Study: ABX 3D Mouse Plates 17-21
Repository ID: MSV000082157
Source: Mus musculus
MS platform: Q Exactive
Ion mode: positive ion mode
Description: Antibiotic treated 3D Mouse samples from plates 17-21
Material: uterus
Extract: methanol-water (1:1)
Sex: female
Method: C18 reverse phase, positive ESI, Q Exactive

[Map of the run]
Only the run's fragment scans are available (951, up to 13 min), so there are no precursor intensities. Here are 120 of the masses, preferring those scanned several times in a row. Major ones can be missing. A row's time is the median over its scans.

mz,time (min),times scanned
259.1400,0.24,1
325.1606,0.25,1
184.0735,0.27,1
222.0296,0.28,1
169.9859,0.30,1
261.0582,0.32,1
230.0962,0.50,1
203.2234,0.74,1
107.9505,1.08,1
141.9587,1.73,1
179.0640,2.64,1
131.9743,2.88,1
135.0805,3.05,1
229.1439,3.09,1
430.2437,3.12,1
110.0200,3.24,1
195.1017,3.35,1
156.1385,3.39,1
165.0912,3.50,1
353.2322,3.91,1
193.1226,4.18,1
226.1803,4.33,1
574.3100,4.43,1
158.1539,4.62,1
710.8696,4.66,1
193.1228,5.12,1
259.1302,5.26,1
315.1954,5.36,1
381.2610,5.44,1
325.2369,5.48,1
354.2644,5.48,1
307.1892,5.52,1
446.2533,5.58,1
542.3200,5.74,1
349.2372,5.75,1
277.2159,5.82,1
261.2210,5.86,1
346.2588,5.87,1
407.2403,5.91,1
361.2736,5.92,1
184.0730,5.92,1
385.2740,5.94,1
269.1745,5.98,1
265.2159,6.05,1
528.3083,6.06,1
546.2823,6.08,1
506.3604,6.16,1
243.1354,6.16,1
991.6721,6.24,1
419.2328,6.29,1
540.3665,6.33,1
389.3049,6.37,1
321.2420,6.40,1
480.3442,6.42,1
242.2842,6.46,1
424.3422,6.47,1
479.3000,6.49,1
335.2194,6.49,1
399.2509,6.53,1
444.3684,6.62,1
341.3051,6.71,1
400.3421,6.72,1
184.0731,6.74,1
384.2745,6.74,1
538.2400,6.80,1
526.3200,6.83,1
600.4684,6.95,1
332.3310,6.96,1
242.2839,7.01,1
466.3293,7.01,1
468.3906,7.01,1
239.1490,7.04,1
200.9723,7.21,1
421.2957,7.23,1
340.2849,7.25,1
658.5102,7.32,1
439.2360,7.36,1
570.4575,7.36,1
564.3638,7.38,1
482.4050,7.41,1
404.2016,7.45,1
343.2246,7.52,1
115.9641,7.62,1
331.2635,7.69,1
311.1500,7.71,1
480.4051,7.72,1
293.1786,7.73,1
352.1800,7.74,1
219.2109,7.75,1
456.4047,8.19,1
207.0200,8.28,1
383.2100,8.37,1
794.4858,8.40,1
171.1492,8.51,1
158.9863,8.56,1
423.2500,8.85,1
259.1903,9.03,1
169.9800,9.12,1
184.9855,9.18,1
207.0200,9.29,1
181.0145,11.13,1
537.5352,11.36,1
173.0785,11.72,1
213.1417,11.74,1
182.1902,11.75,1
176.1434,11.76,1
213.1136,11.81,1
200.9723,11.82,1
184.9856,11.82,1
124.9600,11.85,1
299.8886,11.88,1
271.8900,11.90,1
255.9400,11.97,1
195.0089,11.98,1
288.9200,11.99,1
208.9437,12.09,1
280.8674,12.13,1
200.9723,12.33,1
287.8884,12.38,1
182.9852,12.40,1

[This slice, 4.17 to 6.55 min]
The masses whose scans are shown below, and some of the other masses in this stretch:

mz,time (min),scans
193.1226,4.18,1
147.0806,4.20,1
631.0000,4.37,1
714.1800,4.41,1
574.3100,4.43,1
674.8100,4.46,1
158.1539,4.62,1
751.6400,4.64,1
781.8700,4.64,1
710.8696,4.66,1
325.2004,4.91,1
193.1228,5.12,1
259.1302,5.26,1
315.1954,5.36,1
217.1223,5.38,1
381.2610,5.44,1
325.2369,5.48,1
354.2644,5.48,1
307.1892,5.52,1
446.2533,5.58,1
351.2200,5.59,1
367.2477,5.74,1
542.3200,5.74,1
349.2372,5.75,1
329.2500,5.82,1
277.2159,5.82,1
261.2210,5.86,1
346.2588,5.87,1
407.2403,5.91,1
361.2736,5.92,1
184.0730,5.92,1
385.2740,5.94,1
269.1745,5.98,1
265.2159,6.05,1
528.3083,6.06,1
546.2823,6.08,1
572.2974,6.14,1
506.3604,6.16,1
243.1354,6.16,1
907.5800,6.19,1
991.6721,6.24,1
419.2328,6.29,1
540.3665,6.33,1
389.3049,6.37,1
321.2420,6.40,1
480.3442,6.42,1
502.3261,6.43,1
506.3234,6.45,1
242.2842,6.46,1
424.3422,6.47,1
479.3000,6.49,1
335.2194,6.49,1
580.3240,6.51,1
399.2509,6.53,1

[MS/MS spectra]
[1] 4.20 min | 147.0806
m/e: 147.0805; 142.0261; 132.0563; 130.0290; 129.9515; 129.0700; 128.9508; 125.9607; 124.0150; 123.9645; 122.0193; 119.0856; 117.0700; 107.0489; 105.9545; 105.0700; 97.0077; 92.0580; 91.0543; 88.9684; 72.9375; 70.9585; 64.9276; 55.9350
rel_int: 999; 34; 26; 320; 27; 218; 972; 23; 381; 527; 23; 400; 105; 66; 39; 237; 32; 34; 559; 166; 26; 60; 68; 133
Ion formula C10H11O+; adduct and structure open.

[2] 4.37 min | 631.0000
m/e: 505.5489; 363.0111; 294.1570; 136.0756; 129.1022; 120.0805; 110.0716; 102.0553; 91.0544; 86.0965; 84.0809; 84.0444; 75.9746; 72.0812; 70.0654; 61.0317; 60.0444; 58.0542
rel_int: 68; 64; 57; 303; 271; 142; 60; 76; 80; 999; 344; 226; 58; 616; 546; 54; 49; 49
By mass alone: 136.0756 C8H10NO+, 129.1022 C6H13N2O+, 120.0805 C8H10N+, 102.0553 C4H8NO2+, 91.0544 C7H7+, 86.0965 C5H12N+, 84.0809 C5H10N+, 84.0444 C4H6NO+, 72.0812 C4H10N+, 70.0654 C4H8N+. Formula candidates: C17H15N2O24+ 0.11. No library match.

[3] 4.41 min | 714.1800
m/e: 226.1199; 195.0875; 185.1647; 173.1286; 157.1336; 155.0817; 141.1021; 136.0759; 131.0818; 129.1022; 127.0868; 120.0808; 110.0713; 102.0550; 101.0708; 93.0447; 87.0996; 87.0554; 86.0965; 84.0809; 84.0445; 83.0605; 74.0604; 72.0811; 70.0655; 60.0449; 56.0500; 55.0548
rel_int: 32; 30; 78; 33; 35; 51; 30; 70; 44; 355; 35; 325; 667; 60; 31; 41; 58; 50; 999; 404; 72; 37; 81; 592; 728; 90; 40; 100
By mass alone: 155.0817 C7H11N2O2+, 136.0759 C8H10NO+, 129.1022 C6H13N2O+, 120.0808 C8H10N+, 110.0713 C5H8N3+, 102.0550 C4H8NO2+, 86.0965 C5H12N+, 84.0809 C5H10N+, 84.0445 C4H6NO+, 74.0604 C3H8NO+, 72.0811 C4H10N+, 70.0655 C4H8N+, 60.0449 C2H6NO+, 55.0548 C4H7+. No confident formula. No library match.

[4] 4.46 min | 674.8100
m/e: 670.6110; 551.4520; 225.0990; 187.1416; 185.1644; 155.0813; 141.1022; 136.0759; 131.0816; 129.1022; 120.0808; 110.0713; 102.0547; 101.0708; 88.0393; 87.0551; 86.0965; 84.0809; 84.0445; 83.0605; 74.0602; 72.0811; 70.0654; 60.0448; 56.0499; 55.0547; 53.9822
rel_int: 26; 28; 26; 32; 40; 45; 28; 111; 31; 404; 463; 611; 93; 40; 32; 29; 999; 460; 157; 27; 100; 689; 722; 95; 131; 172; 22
By mass alone: 136.0759 C8H10NO+, 129.1022 C6H13N2O+, 120.0808 C8H10N+, 110.0713 C5H8N3+, 102.0547 C4H8NO2+, 86.0965 C5H12N+, 84.0809 C5H10N+, 84.0445 C4H6NO+, 74.0602 C3H8NO+, 72.0811 C4H10N+, 70.0654 C4H8N+, 60.0448 C2H6NO+, 56.0499 C3H6N+, 55.0547 C4H7+. No confident formula. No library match.

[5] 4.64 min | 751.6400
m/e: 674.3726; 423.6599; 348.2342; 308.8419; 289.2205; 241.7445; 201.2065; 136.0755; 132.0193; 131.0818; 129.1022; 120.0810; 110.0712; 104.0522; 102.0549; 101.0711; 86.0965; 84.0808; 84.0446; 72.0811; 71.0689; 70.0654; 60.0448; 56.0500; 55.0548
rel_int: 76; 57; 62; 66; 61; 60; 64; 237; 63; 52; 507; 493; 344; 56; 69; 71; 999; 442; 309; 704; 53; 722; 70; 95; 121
By mass alone: 136.0755 C8H10NO+, 131.0818 C5H11N2O2+, 129.1022 C6H13N2O+, 120.0810 C8H10N+, 110.0712 C5H8N3+, 102.0549 C4H8NO2+, 101.0711 C4H9N2O+, 86.0965 C5H12N+, 84.0808 C5H10N+, 84.0446 C4H6NO+, 72.0811 C4H10N+, 70.0654 C4H8N+, 60.0448 C2H6NO+, 56.0500 C3H6N+, 55.0548 C4H7+. No confident formula. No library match.

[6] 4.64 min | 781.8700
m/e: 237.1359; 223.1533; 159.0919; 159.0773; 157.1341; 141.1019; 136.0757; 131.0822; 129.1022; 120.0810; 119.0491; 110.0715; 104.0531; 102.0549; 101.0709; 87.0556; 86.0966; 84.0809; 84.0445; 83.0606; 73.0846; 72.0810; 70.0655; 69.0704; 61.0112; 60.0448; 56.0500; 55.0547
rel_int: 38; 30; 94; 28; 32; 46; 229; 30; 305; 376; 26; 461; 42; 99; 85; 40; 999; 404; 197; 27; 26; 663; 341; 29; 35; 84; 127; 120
By mass alone: 159.0919 C10H11N2+, 136.0757 C8H10NO+, 129.1022 C6H13N2O+, 120.0810 C8H10N+, 110.0715 C5H8N3+, 102.0549 C4H8NO2+, 101.0709 C4H9N2O+, 86.0966 C5H12N+, 84.0809 C5H10N+, 84.0445 C4H6NO+, 72.0810 C4H10N+, 70.0655 C4H8N+, 60.0448 C2H6NO+, 56.0500 C3H6N+, 55.0547 C4H7+. No confident formula. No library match.

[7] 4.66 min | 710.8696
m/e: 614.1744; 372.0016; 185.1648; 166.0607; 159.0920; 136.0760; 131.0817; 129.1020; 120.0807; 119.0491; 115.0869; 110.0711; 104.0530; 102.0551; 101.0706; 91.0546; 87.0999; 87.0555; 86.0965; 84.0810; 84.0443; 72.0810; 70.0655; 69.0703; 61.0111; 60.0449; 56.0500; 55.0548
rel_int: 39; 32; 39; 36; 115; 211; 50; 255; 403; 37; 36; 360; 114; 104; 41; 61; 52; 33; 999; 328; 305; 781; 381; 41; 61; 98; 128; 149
By mass alone: 159.0920 C10H11N2+, 136.0760 C8H10NO+, 129.1020 C6H13N2O+, 120.0807 C8H10N+, 110.0711 C5H8N3+, 102.0551 C4H8NO2+, 91.0546 C7H7+, 86.0965 C5H12N+, 84.0810 C5H10N+, 84.0443 C4H6NO+, 72.0810 C4H10N+, 70.0655 C4H8N+, 60.0449 C2H6NO+, 56.0500 C3H6N+, 55.0548 C4H7+. No confident formula. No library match.

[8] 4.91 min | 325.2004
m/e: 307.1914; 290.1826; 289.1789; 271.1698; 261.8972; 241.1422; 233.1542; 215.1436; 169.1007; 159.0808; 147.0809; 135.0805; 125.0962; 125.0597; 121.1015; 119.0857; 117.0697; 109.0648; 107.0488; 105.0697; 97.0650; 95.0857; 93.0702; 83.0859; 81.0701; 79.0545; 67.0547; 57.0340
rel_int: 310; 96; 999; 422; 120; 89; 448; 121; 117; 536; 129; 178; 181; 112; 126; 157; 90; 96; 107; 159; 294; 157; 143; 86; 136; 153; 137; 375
Ion formula C18H29O5+; adduct and structure open. Another ion of the same compound would help confirm this.
Peak assignments: 57.0340: C3H5O+; 67.0547: C5H7+; 79.0545: C6H7+; 81.0701: C6H9+; 83.0859: C6H11+; 93.0702: C7H9+; 95.0857: C7H11+; 97.0650: C6H9O+; 105.0697: C8H9+; 107.0488: C7H7O+; 109.0648: C7H9O+; 117.0697: C9H9+; 119.0857: C9H11+; 121.1015: C9H13+; 125.0597: C7H9O2+; 125.0962: C8H13O+; 135.0805: C9H11O+; 147.0809: C10H11O+; 159.0808: C11H11O+; 169.1007: C13H13+; 215.1436: C15H19O+; 233.1542: C15H21O2+; 271.1698: C18H23O2+; 289.1789: C18H25O3+; 307.1914: C18H27O4+

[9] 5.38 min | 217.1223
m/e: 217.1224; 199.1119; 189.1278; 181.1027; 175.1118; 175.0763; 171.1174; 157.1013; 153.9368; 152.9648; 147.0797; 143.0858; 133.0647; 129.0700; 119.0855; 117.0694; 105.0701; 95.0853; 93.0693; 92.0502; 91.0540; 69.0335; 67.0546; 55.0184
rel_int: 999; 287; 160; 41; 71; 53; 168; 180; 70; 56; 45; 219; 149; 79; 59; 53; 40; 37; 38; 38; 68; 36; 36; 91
Ion formula C14H17O2+; adduct and structure open.
Peak assignments: 55.0184: C3H3O+; 67.0546: C5H7+; 69.0335: C4H5O+; 91.0540: C7H7+; 93.0693: C7H9+; 95.0853: C7H11+; 105.0701: C8H9+; 117.0694: C9H9+; 119.0855: C9H11+; 129.0700: C10H9+; 133.0647: C9H9O+; 143.0858: C11H11+; 147.0797: C10H11O+; 157.1013: C12H13+; 171.1174: C13H15+; 175.0763: C11H11O2+; 175.1118: C12H15O+; 189.1278: C13H17O+; 199.1119: C14H15O+; 217.1224: precursor

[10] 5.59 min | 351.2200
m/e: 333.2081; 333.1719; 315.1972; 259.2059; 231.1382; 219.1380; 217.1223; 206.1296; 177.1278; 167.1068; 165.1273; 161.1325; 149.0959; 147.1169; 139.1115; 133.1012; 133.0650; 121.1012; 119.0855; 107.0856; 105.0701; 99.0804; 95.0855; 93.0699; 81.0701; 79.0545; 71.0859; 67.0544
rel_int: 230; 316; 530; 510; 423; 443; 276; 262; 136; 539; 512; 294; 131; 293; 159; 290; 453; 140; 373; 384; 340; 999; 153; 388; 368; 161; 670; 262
By mass alone: 165.1273 C11H17O+, 161.1325 C12H17+, 149.0959 C10H13O+, 147.1169 C11H15+, 133.1012 C10H13+, 121.1012 C9H13+, 119.0855 C9H11+, 107.0856 C8H11+, 105.0701 C8H9+, 99.0804 C6H11O+, 95.0855 C7H11+, 93.0699 C7H9+, 81.0701 C6H9+, 79.0545 C6H7+, 71.0859 C5H11+, 67.0544 C5H7+. Formula candidates: C17H35O5S+ 0.17; C19H32N2O2P+ 0.12. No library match.

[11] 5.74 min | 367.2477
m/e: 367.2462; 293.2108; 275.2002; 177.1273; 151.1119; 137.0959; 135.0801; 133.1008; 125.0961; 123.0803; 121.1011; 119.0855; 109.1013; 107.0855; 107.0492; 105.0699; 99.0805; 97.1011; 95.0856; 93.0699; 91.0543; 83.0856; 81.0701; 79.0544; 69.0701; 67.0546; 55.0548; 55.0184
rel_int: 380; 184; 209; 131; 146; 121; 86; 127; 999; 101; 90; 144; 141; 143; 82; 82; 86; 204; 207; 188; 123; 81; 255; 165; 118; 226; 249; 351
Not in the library, but it fragments like Sterebin A (CC(=O)C=CC1C(C)(O)C(O)C(O)C2C(C)(C)CCCC21C) offset by +56.0262 = +C3H4O. Formula C21H34O5, [M+H]+. The link is tentative.
Peak assignments: 55.0184: C3H3O+; 55.0548: C4H7+; 67.0546: C5H7+; 69.0701: C5H9+; 79.0544: C6H7+; 81.0701: C6H9+; 83.0856: C6H11+; 91.0543: C7H7+; 93.0699: C7H9+; 95.0856: C7H11+; 97.1011: C7H13+; 105.0699: C8H9+; 107.0492: C7H7O+; 107.0855: C8H11+; 109.1013: C8H13+; 119.0855: C9H11+; 121.1011: C9H13+; 123.0803: C8H11O+; 125.0961: C8H13O+; 133.1008: C10H13+; 135.0801: C9H11O+; 137.0959: C9H13O+; 151.1119: C10H15O+; 177.1273: C12H17O+; 367.2462: precursor

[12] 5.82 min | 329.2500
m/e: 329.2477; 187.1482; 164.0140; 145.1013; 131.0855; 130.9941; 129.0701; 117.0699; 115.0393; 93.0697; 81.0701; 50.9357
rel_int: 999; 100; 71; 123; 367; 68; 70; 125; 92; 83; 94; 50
By mass alone: 129.0701 C10H9+, 117.0699 C9H9+, 115.0393 C5H7O3+, 93.0697 C7H9+, 81.0701 C6H9+. No confident formula. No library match.

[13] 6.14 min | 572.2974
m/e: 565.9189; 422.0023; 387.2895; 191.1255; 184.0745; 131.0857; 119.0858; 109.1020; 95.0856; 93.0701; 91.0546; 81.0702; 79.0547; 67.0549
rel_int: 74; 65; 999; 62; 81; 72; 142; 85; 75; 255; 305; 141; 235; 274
Ion formula C28H47NO9P+; adduct and structure open.
Peak assignments: 67.0549: C5H7+; 79.0547: C6H7+; 81.0702: C6H9+; 91.0546: C7H7+; 93.0701: C7H9+; 95.0856: C7H11+; 109.1020: C8H13+; 119.0858: C9H11+; 131.0857: C10H11+; 387.2895: C25H39O3+

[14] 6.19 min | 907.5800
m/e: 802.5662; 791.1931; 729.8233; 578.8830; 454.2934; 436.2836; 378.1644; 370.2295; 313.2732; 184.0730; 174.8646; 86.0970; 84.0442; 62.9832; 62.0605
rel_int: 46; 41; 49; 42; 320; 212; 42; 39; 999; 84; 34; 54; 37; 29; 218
Ion formula C42H89N2O14P2+; adduct and structure open.
Peak assignments: 62.0605: C2H8NO+; 86.0970: C5H12N+; 184.0730: C5H15NO4P+; 313.2732: C19H37O3+

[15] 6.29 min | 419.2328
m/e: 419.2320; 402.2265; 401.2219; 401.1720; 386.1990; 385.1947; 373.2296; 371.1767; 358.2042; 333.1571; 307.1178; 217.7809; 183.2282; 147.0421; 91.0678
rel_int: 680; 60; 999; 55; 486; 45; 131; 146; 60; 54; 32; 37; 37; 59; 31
Ion formula C26H31N2O3+; adduct and structure open.
Peak assignments: 371.1767: C24H23N2O2+; 386.1990: C25H26N2O2+•; 401.2219: C26H29N2O2+; 419.2320: precursor

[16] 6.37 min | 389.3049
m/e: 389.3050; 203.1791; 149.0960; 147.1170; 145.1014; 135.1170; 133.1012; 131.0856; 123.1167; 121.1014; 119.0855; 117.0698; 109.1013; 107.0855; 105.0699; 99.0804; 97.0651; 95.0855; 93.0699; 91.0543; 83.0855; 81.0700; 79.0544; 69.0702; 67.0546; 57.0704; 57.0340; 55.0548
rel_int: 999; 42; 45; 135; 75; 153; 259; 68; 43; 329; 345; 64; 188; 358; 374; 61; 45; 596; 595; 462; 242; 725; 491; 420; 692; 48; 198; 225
Ion formula C25H41O3+; adduct and structure open. May be an in-source fragment.
Peak assignments: 55.0548: C4H7+; 57.0340: C3H5O+; 57.0704: C4H9+; 67.0546: C5H7+; 69.0702: C5H9+; 79.0544: C6H7+; 81.0700: C6H9+; 83.0855: C6H11+; 91.0543: C7H7+; 93.0699: C7H9+; 95.0855: C7H11+; 97.0651: C6H9O+; 99.0804: C6H11O+; 105.0699: C8H9+; 107.0855: C8H11+; 109.1013: C8H13+; 117.0698: C9H9+; 119.0855: C9H11+; 121.1014: C9H13+; 123.1167: C9H15+; 131.0856: C10H11+; 133.1012: C10H13+; 135.1170: C10H15+; 145.1014: C11H13+; 147.1170: C11H15+; 149.0960: C10H13O+; 203.1791: C15H23+; 389.3050: precursor

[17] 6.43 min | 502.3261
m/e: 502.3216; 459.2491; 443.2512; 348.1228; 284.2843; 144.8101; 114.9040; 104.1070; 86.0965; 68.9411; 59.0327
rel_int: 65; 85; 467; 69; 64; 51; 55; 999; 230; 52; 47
Probably LPC O-16:1, C24H50NO6P, as [M+Na]+. Another ion of the same compound would help confirm this.
Peak assignments: 86.0965: C5H12N+; 104.1070: C5H14NO+; 502.3216: precursor

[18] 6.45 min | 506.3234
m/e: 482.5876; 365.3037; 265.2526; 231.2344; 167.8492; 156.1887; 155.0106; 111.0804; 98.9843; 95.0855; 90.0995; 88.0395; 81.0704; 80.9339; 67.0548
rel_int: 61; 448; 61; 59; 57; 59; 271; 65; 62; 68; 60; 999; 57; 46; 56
Level 3: LPE 20:2 | C25H48NO7P | [M+H]+. The chain is known only by its carbons and double bonds.
Peak assignments: 67.0548: C5H7+; 81.0704: C6H9+; 88.0395: C3H6NO2+; 95.0855: C7H11+; 98.9843: H4O4P+; 111.0804: C7H11O+; 155.0106: C3H8O5P+; 265.2526: C18H33O+; 365.3037: C23H41O3+

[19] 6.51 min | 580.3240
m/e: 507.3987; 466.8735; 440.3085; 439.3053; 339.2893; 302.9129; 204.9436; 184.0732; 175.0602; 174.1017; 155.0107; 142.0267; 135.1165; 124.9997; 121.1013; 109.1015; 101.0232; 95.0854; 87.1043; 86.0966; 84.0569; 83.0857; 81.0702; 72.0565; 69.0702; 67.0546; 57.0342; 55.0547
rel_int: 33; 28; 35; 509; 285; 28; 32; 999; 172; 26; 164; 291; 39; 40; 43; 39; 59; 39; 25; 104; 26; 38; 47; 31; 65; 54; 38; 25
Ion formula C27H51NO10P+; adduct and structure open. Likely class: Glycerophospholipids.
Peak assignments: 67.0546: C5H7+; 69.0702: C5H9+; 81.0702: C6H9+; 86.0966: C5H12N+; 101.0232: C4H5O3+; 121.1013: C9H13+; 142.0267: C2H9NO4P+; 155.0107: C3H8O5P+; 175.0602: C7H11O5+; 184.0732: C5H15NO4P+; 339.2893: C21H39O3+; 439.3053: C25H43O6+

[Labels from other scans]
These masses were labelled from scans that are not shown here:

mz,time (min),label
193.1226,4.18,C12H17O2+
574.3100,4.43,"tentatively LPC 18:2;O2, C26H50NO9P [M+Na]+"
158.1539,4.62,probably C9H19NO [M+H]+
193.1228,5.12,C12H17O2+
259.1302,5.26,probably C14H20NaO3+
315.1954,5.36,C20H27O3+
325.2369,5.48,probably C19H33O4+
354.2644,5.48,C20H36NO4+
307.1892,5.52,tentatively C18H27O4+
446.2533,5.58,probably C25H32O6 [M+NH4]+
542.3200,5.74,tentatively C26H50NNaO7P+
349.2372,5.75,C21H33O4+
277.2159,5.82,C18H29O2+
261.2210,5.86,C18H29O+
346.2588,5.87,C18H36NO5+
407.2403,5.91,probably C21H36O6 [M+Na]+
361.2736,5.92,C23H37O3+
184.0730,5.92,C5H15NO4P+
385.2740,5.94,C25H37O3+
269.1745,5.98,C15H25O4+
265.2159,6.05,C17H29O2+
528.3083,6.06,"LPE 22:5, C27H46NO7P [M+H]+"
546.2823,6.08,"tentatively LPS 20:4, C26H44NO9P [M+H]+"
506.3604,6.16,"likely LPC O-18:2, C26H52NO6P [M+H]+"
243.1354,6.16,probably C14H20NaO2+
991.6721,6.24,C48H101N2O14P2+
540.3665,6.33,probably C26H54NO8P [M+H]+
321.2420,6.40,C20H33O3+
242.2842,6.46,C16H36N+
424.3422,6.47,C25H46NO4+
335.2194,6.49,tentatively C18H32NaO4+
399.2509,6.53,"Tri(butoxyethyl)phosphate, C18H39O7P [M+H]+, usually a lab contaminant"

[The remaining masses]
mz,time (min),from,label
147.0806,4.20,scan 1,probably C10H11O+
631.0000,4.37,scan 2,unlabelled
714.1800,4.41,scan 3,unlabelled
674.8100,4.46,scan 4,unlabelled
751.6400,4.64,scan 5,unlabelled
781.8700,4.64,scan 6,unlabelled
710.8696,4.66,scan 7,unlabelled
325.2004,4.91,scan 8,probably C18H29O5+
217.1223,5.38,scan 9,C14H17O2+
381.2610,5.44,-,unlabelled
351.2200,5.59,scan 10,unlabelled
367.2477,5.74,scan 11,probably C21H34O5 [M+H]+
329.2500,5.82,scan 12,unlabelled
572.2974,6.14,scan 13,C28H47NO9P+
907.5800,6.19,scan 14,C42H89N2O14P2+
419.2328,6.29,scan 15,C26H31N2O3+
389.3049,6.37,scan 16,C25H41O3+
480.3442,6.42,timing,probably [M+H]+ of the molecule that gives 502.3261 (likely LPC O-16:1)
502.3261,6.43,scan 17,"likely LPC O-16:1, C24H50NO6P [M+Na]+"
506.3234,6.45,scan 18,"LPE 20:2, C25H48NO7P [M+H]+"
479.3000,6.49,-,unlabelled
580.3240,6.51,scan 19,C27H51NO10P+

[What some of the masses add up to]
- At 6.43 min, 2 masses probably come from one molecule, likely LPC O-16:1 (C24H50NO6P): 502.3261 [M+Na]+ and 480.3442 [M+H]+.